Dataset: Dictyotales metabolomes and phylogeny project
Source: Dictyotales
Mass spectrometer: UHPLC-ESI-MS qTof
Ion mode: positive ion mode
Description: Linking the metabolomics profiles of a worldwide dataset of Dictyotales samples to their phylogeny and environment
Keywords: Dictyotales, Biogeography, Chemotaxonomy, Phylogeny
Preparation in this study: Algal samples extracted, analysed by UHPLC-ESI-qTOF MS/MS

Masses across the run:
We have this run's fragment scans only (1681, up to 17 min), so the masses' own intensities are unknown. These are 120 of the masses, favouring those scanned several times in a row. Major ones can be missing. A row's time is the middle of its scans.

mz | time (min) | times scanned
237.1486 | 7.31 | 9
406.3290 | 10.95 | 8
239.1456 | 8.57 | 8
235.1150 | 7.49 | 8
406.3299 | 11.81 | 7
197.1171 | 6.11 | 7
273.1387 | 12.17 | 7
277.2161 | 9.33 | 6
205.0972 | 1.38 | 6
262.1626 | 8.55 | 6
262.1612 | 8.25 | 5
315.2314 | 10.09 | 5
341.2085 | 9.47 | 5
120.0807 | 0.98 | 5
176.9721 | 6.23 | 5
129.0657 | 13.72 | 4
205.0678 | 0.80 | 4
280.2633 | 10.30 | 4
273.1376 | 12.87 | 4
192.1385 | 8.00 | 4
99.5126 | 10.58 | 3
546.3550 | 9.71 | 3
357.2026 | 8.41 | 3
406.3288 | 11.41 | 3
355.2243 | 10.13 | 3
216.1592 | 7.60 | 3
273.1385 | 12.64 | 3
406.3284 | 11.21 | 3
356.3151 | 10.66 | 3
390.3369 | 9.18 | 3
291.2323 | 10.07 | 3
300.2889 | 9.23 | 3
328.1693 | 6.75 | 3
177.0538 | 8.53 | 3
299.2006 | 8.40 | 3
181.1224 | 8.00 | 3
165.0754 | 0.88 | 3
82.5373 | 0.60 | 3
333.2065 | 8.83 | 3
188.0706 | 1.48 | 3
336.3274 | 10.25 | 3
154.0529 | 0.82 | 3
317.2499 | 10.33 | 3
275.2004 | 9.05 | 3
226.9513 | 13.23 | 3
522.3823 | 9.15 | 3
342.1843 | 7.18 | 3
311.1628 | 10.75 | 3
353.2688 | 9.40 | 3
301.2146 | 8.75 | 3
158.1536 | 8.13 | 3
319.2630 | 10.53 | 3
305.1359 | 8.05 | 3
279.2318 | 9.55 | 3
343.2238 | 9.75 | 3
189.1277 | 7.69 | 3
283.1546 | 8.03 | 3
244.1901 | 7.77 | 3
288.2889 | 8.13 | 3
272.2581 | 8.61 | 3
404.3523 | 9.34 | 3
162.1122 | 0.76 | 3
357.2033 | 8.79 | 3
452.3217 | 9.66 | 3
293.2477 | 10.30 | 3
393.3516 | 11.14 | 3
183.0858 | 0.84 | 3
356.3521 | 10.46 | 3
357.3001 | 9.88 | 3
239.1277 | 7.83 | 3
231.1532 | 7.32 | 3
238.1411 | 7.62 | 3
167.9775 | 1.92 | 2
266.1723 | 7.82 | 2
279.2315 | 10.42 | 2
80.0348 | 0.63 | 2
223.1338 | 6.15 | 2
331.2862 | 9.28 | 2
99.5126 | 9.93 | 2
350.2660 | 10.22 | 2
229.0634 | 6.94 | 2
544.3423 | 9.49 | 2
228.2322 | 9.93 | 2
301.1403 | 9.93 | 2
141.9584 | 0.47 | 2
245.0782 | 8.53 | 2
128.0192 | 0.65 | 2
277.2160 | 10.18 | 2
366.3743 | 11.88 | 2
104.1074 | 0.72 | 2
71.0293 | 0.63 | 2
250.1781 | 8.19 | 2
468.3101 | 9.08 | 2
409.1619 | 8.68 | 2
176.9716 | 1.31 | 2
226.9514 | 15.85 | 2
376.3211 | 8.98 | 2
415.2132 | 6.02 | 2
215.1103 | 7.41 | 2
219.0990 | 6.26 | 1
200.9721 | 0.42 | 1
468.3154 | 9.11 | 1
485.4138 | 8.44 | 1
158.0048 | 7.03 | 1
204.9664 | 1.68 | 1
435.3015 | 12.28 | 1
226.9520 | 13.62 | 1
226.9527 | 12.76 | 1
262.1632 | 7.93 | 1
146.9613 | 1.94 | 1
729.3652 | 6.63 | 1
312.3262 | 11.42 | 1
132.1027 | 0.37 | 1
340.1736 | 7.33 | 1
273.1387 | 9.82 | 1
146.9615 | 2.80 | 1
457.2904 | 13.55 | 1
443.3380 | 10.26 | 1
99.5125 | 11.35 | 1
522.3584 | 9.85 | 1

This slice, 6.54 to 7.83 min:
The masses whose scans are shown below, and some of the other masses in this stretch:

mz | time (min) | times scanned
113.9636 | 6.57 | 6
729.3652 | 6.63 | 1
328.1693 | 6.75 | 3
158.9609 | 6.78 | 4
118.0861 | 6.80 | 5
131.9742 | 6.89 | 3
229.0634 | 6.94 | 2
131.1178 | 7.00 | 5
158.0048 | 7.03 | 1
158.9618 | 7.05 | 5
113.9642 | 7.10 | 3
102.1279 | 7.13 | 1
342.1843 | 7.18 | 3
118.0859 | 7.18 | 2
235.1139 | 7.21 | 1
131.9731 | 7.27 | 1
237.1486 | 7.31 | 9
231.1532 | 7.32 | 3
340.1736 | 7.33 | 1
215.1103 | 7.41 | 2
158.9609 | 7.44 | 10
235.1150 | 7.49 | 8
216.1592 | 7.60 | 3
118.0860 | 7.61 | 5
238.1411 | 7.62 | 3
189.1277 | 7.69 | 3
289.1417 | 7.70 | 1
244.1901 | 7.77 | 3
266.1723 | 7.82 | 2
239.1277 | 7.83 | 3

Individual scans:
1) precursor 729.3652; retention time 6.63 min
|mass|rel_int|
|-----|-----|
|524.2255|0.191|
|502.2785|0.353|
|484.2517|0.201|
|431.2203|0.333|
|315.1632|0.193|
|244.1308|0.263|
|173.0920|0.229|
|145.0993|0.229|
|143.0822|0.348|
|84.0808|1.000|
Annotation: By mass alone: 173.0920 C7H13N2O3+, 143.0822 C6H11N2O2+, 84.0808 C5H10N+. Possible markers: 84.0808 (lysine or pipecolate immonium).

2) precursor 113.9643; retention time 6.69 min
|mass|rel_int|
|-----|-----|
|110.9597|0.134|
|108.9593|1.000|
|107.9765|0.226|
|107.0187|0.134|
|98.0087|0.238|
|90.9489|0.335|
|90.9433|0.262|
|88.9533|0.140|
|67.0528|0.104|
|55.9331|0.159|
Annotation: Reads as inorganic or metal-containing ion. Estimated probability 0.65.

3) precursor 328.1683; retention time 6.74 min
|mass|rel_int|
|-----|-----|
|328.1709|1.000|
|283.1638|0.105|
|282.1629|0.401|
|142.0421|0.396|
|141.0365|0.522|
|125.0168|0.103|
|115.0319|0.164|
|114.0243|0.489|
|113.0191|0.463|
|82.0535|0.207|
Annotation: Mass differences fit CH2O2 to 282.1629.

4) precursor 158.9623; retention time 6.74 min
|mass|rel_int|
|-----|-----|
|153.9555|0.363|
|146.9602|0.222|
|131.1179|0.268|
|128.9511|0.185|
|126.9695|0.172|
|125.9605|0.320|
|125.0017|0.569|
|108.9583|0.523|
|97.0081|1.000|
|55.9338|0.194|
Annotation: Reads as salt cluster ion. Estimated probability 0.80.

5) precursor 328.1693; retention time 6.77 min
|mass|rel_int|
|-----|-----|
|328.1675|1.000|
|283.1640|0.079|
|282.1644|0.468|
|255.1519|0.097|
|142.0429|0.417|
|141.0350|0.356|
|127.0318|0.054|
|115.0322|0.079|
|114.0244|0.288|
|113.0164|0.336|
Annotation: Mass differences fit CH2O2 to 282.1644.

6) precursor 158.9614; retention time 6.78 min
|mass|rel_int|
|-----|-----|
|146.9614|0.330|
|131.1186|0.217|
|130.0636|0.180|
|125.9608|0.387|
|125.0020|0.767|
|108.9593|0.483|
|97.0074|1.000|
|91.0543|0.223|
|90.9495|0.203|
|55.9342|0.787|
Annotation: Reads as salt cluster ion. Estimated probability 0.80.

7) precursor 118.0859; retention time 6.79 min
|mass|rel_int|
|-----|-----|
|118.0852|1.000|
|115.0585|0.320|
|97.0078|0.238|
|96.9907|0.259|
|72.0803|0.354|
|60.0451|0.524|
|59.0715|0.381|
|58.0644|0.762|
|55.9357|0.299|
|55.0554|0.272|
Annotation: The ion is C5H12NO2+.

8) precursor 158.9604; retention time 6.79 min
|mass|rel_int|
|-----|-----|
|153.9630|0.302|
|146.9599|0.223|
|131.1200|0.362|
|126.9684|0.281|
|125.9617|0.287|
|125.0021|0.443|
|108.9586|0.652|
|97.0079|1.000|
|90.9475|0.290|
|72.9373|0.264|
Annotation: Reads as inorganic or metal-containing ion. Estimated probability 0.80.

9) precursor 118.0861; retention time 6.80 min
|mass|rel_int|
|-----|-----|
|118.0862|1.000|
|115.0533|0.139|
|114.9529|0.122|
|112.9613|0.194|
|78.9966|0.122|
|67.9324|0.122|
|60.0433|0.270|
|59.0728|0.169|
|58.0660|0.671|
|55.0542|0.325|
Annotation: The ion is C5H12NO2+.

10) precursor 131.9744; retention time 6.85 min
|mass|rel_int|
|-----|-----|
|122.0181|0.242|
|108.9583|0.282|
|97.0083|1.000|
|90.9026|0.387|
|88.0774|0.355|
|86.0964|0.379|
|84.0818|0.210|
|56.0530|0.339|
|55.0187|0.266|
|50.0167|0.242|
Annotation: Not annotated.

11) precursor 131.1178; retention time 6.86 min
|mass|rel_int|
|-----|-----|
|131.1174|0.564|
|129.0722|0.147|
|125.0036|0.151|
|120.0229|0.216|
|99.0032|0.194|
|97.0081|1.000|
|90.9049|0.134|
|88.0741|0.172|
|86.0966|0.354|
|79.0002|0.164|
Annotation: Ion formula probably C6H15N2O+. Much of the strong signal is not assigned to this ion.

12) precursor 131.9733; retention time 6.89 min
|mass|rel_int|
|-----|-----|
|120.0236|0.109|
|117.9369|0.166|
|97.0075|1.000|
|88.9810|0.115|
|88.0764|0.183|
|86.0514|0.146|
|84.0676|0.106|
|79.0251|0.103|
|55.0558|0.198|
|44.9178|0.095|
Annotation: No annotation.

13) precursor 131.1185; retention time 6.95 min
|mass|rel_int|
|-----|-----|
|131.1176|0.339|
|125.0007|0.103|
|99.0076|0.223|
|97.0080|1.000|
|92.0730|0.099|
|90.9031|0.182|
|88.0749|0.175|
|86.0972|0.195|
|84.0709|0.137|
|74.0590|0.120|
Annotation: Mass differences fit CH3NO to 86.0972. By mass alone: 86.0972 C5H12N+. Possible markers: 86.0972 (leucine or isoleucine immonium).

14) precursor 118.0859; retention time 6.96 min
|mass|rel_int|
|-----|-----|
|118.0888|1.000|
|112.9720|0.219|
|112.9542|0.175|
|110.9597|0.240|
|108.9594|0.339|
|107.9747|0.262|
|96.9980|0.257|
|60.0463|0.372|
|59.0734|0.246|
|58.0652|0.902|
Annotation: Mass differences fit C2H4O2 to 58.0652. By mass alone: 58.0652 C3H8N+.

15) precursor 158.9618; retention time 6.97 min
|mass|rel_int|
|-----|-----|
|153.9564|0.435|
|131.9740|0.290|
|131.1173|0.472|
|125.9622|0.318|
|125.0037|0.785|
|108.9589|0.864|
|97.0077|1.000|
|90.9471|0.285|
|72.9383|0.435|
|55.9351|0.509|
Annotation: Reads as salt cluster ion. Estimated probability 0.80.

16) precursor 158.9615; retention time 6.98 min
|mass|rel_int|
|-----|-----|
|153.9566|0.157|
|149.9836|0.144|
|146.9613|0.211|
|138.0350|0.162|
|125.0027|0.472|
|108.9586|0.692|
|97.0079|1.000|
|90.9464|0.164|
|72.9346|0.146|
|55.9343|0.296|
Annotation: Reads as salt cluster ion. Estimated probability 0.80.

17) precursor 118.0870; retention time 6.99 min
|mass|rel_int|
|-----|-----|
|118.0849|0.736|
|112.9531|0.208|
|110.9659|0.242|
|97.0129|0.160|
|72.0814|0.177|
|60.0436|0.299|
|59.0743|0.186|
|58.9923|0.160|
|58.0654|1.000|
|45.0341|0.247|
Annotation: Mass differences fit CH2O2 to 72.0814, C2H4O2 to 58.0654. By mass alone: 72.0814 C4H10N+, 58.0654 C3H8N+, 45.0341 C2H5O+.

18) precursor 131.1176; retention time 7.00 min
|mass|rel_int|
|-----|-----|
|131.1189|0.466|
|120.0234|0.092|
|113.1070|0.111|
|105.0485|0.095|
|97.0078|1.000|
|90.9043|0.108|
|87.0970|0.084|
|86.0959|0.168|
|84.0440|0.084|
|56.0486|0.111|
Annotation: Ion C6H15N2O+, likely [M+H]+ of C6H14N2O; structure open. Much of the strong signal is not assigned to this ion.

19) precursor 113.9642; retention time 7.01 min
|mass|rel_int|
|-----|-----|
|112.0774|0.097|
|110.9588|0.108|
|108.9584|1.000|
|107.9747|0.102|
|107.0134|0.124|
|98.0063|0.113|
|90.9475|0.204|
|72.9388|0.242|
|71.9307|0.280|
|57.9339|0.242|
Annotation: Reads as inorganic or metal-containing ion. Estimated probability 0.80.

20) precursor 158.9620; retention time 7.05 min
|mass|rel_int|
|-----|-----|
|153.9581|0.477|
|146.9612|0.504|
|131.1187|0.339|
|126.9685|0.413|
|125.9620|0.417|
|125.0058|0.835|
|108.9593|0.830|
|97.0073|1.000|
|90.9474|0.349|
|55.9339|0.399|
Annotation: Reads as salt cluster ion. Estimated probability 0.80.

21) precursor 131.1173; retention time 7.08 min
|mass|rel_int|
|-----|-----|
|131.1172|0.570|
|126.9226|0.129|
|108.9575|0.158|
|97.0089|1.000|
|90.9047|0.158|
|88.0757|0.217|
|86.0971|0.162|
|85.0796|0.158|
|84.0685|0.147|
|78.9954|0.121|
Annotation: The ion is C6H15N2O+. A better scan would help confirm this. Much of the strong signal is not assigned to this ion.

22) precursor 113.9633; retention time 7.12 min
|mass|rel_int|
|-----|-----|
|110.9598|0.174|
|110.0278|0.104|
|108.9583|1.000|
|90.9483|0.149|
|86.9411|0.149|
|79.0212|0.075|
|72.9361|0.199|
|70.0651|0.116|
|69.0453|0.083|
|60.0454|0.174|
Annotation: Reads as inorganic or metal-containing ion. Estimated probability 0.65.

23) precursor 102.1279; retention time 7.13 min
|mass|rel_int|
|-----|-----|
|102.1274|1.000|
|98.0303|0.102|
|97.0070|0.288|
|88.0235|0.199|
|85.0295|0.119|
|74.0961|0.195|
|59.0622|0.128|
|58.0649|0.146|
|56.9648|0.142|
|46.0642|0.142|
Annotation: The ion is C6H16N+. A better scan would help confirm this.

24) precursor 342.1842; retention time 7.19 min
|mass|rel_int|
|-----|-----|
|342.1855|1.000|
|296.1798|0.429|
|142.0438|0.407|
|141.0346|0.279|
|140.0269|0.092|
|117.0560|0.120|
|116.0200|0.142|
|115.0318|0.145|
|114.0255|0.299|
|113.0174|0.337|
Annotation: Formula candidates: C16H28N3O3S+, score 0.14. Mass differences fit CH2O2 to 296.1798.

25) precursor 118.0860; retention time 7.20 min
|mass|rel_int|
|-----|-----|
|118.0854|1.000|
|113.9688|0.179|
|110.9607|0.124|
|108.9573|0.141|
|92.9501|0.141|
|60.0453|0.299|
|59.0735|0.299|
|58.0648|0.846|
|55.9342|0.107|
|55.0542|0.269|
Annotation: The ion is C5H12NO2+. Estimated probability 1.00. Likely class: Carboxylic acids and derivatives.
Annotated peaks: m/z 55.0542 C4H7+ loss of CH5NO2 | m/z 58.0648 C3H8N+ loss of C2H4O2 | m/z 60.0453 C2H6NO+ loss of C3H6O | m/z 118.0854 C5H12NO2+ precursor

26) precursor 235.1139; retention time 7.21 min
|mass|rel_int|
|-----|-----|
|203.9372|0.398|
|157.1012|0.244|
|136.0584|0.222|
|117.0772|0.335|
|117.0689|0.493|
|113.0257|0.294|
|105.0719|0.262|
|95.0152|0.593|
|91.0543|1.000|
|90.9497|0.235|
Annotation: By mass alone: 157.1012 C12H13+, 91.0543 C7H7+. Possible markers: 91.0543 (benzyl or tropylium).

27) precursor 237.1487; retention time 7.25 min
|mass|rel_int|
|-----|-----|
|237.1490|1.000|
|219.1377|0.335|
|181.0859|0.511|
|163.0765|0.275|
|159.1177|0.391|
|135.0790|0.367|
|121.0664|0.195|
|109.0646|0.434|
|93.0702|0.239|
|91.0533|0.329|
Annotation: The ion is C14H21O3+. Estimated probability 0.97.
Annotated peaks: m/z 93.0702 C7H9+ | m/z 109.0646 C7H9O+ | m/z 159.1177 C12H15+ loss of C2H6O3 | m/z 163.0765 C10H11O2+ loss of C4H10O | m/z 181.0859 C10H13O3+ loss of C4H8 | m/z 219.1377 C14H19O2+ loss of H2O | m/z 237.1490 C14H21O3+ precursor

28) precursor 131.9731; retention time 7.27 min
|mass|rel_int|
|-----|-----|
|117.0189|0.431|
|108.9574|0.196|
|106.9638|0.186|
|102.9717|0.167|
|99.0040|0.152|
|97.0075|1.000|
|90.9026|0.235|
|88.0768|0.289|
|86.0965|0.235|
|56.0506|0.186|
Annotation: Unassigned.

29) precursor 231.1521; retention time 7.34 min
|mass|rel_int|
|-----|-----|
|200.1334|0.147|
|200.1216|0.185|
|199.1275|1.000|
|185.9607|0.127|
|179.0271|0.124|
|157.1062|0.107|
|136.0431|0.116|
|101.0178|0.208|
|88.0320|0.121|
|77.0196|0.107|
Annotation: Mass differences fit CH4O to 199.1275.

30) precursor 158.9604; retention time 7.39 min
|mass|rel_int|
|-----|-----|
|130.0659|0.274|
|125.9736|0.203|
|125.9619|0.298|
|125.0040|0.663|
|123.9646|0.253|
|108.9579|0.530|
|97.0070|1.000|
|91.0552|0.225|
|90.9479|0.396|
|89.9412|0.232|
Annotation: Reads as inorganic or metal-containing ion. A better scan would help confirm this. Estimated probability 0.78.

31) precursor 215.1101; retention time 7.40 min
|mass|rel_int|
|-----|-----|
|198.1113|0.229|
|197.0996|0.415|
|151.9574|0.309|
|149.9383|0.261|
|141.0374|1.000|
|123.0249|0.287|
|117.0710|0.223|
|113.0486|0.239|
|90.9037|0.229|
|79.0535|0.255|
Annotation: Mass differences fit H2O to 197.0996.

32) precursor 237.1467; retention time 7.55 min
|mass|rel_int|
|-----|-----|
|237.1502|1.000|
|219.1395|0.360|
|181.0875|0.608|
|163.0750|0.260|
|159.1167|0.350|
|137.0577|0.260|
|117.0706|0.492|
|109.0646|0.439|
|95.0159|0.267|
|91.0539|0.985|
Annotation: By mass alone: 159.1167 C12H15+, 91.0539 C7H7+. Possible markers: 91.0539 (benzyl or tropylium).

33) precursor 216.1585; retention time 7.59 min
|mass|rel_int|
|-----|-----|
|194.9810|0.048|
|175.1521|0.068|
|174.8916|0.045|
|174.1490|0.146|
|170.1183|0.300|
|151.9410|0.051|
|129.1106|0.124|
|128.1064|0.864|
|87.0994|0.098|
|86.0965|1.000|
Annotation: [M+H]+ of C11H21NO3; best candidate, uncertain: Ethyl 3-(N-butylacetamido)propionate, CCCCN(CCC(=O)OCC)C(C)=O. A better scan would help confirm this. Estimated probability 0.54.
Annotated peaks: m/z 86.0965 C5H12N+ | m/z 128.1064 C7H14NO+ loss of C4H8O2 | m/z 170.1183 C9H16NO2+ loss of C2H6O | m/z 174.1490 C9H20NO2+ loss of C2H2O
Possible structures for C11H21NO3 [M+H]+ (probability): Ethyl 3-(N-butylacetamido)propionate, CCCCN(CCC(=O)OCC)C(C)=O, p=54% | not listed, p=46%

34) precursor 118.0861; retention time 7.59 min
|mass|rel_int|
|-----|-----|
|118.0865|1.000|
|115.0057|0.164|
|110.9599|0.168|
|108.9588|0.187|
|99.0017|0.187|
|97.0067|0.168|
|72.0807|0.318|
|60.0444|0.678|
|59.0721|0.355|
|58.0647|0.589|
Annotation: The ion is C5H12NO2+. Estimated probability 1.00.
Annotated peaks: m/z 58.0647 C3H8N+ loss of C2H4O2 | m/z 60.0444 C2H6NO+ loss of C3H6O | m/z 72.0807 C4H10N+ loss of CH2O2 | m/z 118.0865 C5H12NO2+ precursor

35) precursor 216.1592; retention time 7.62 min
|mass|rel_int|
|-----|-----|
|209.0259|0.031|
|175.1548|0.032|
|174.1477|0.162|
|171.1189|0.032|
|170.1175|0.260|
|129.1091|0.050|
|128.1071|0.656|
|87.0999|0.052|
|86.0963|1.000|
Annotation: [M+H]+ of Ethyl 3-(N-butylacetamido)propionate (C11H21NO3); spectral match. CCCCN(CCC(=O)OCC)C(C)=O. Belongs to Organic acids and derivatives > Carboxylic acids and derivatives.
Annotated peaks: m/z 86.0963 C5H12N+ | m/z 128.1071 C7H14NO+ (piece *CN(CCCC)C(C)=O) | m/z 170.1175 C9H16NO2+ loss of C2H6O

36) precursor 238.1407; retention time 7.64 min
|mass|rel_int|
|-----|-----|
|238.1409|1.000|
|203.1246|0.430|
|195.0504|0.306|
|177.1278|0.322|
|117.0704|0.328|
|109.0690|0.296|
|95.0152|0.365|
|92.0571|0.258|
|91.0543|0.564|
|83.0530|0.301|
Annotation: Appears at about the same time as scan 35, and together they fit one molecule, C11H21NO3, as [M+H]+ there and [M+Na]+ here. From this scan alone: No annotation.

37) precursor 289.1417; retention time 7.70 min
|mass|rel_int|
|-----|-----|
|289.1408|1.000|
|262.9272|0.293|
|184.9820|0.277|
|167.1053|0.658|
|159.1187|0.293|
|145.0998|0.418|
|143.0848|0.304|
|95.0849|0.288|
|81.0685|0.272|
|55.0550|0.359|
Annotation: Ion formula probably C15H22NaO4+. A better scan would help confirm this.

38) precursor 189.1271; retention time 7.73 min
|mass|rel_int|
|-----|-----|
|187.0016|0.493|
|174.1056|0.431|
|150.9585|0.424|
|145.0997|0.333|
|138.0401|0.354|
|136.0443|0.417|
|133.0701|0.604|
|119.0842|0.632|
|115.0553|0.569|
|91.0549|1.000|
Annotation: Ion formula probably C13H17O+. Much of the strong signal is not assigned to this ion.

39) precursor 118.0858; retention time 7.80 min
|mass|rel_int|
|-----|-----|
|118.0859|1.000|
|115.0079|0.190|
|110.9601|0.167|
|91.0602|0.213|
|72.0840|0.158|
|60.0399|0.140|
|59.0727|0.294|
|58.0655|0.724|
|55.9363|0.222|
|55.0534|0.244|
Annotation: The ion is C5H12NO2+.

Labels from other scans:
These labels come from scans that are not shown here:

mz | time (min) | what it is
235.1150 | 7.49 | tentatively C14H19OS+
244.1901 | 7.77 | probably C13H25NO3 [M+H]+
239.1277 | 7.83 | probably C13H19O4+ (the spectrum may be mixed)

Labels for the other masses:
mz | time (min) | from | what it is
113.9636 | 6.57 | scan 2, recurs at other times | probably an inorganic or metal-containing ion (perhaps background, or a peak's tail)
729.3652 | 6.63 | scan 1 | unknown
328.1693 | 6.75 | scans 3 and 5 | unknown
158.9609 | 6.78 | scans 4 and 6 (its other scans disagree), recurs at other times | probably a salt cluster ion (perhaps background, or a peak's tail)
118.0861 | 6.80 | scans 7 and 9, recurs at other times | probably C5H12NO2+ (perhaps background, or a peak's tail)
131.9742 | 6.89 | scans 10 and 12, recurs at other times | unknown (perhaps background, or a peak's tail)
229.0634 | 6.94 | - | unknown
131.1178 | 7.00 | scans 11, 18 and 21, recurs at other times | probably C6H14N2O [M+H]+ (the spectrum may be mixed) (perhaps background, or a peak's tail)
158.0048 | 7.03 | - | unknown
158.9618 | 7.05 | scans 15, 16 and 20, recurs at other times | probably a salt cluster ion (perhaps background, or a peak's tail)
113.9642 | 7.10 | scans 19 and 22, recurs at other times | probably an inorganic or metal-containing ion (perhaps background, or a peak's tail)
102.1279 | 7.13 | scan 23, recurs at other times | probably C6H16N+ (perhaps background, or a peak's tail)
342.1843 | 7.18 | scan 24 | unknown
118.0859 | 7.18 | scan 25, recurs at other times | C5H12NO2+ (perhaps background, or a peak's tail)
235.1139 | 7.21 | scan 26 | unknown
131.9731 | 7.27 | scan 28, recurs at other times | unknown (perhaps background, or a peak's tail)
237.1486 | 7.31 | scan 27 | C14H21O3+
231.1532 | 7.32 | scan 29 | unknown
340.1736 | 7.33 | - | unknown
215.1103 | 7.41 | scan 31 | unknown
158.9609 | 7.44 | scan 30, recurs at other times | probably an inorganic or metal-containing ion (perhaps background, or a peak's tail)
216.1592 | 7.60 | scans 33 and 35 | putatively Ethyl 3-(N-butylacetamido)propionate, C11H21NO3 [M+H]+
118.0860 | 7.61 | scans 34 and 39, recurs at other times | C5H12NO2+ (perhaps background, or a peak's tail)
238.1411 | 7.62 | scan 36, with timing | probably [M+Na]+ of the molecule that gives 216.1592 (putatively Ethyl 3-(N-butylacetamido)propionate)
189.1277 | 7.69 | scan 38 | tentatively C13H17O+ (the spectrum may be mixed)
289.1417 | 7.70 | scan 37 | tentatively C15H22NaO4+
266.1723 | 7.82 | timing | probably [M+Na]+ of the molecule that gives 244.1901 (C13H25NO3)

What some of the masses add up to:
- At 7.60 min, 2 masses probably come from one molecule, putatively Ethyl 3-(N-butylacetamido)propionate (C11H21NO3): 216.1592 [M+H]+ and 238.1411 [M+Na]+.
- At 7.77 min, 2 masses probably come from one molecule, C13H25NO3: 244.1901 [M+H]+ and 266.1723 [M+Na]+.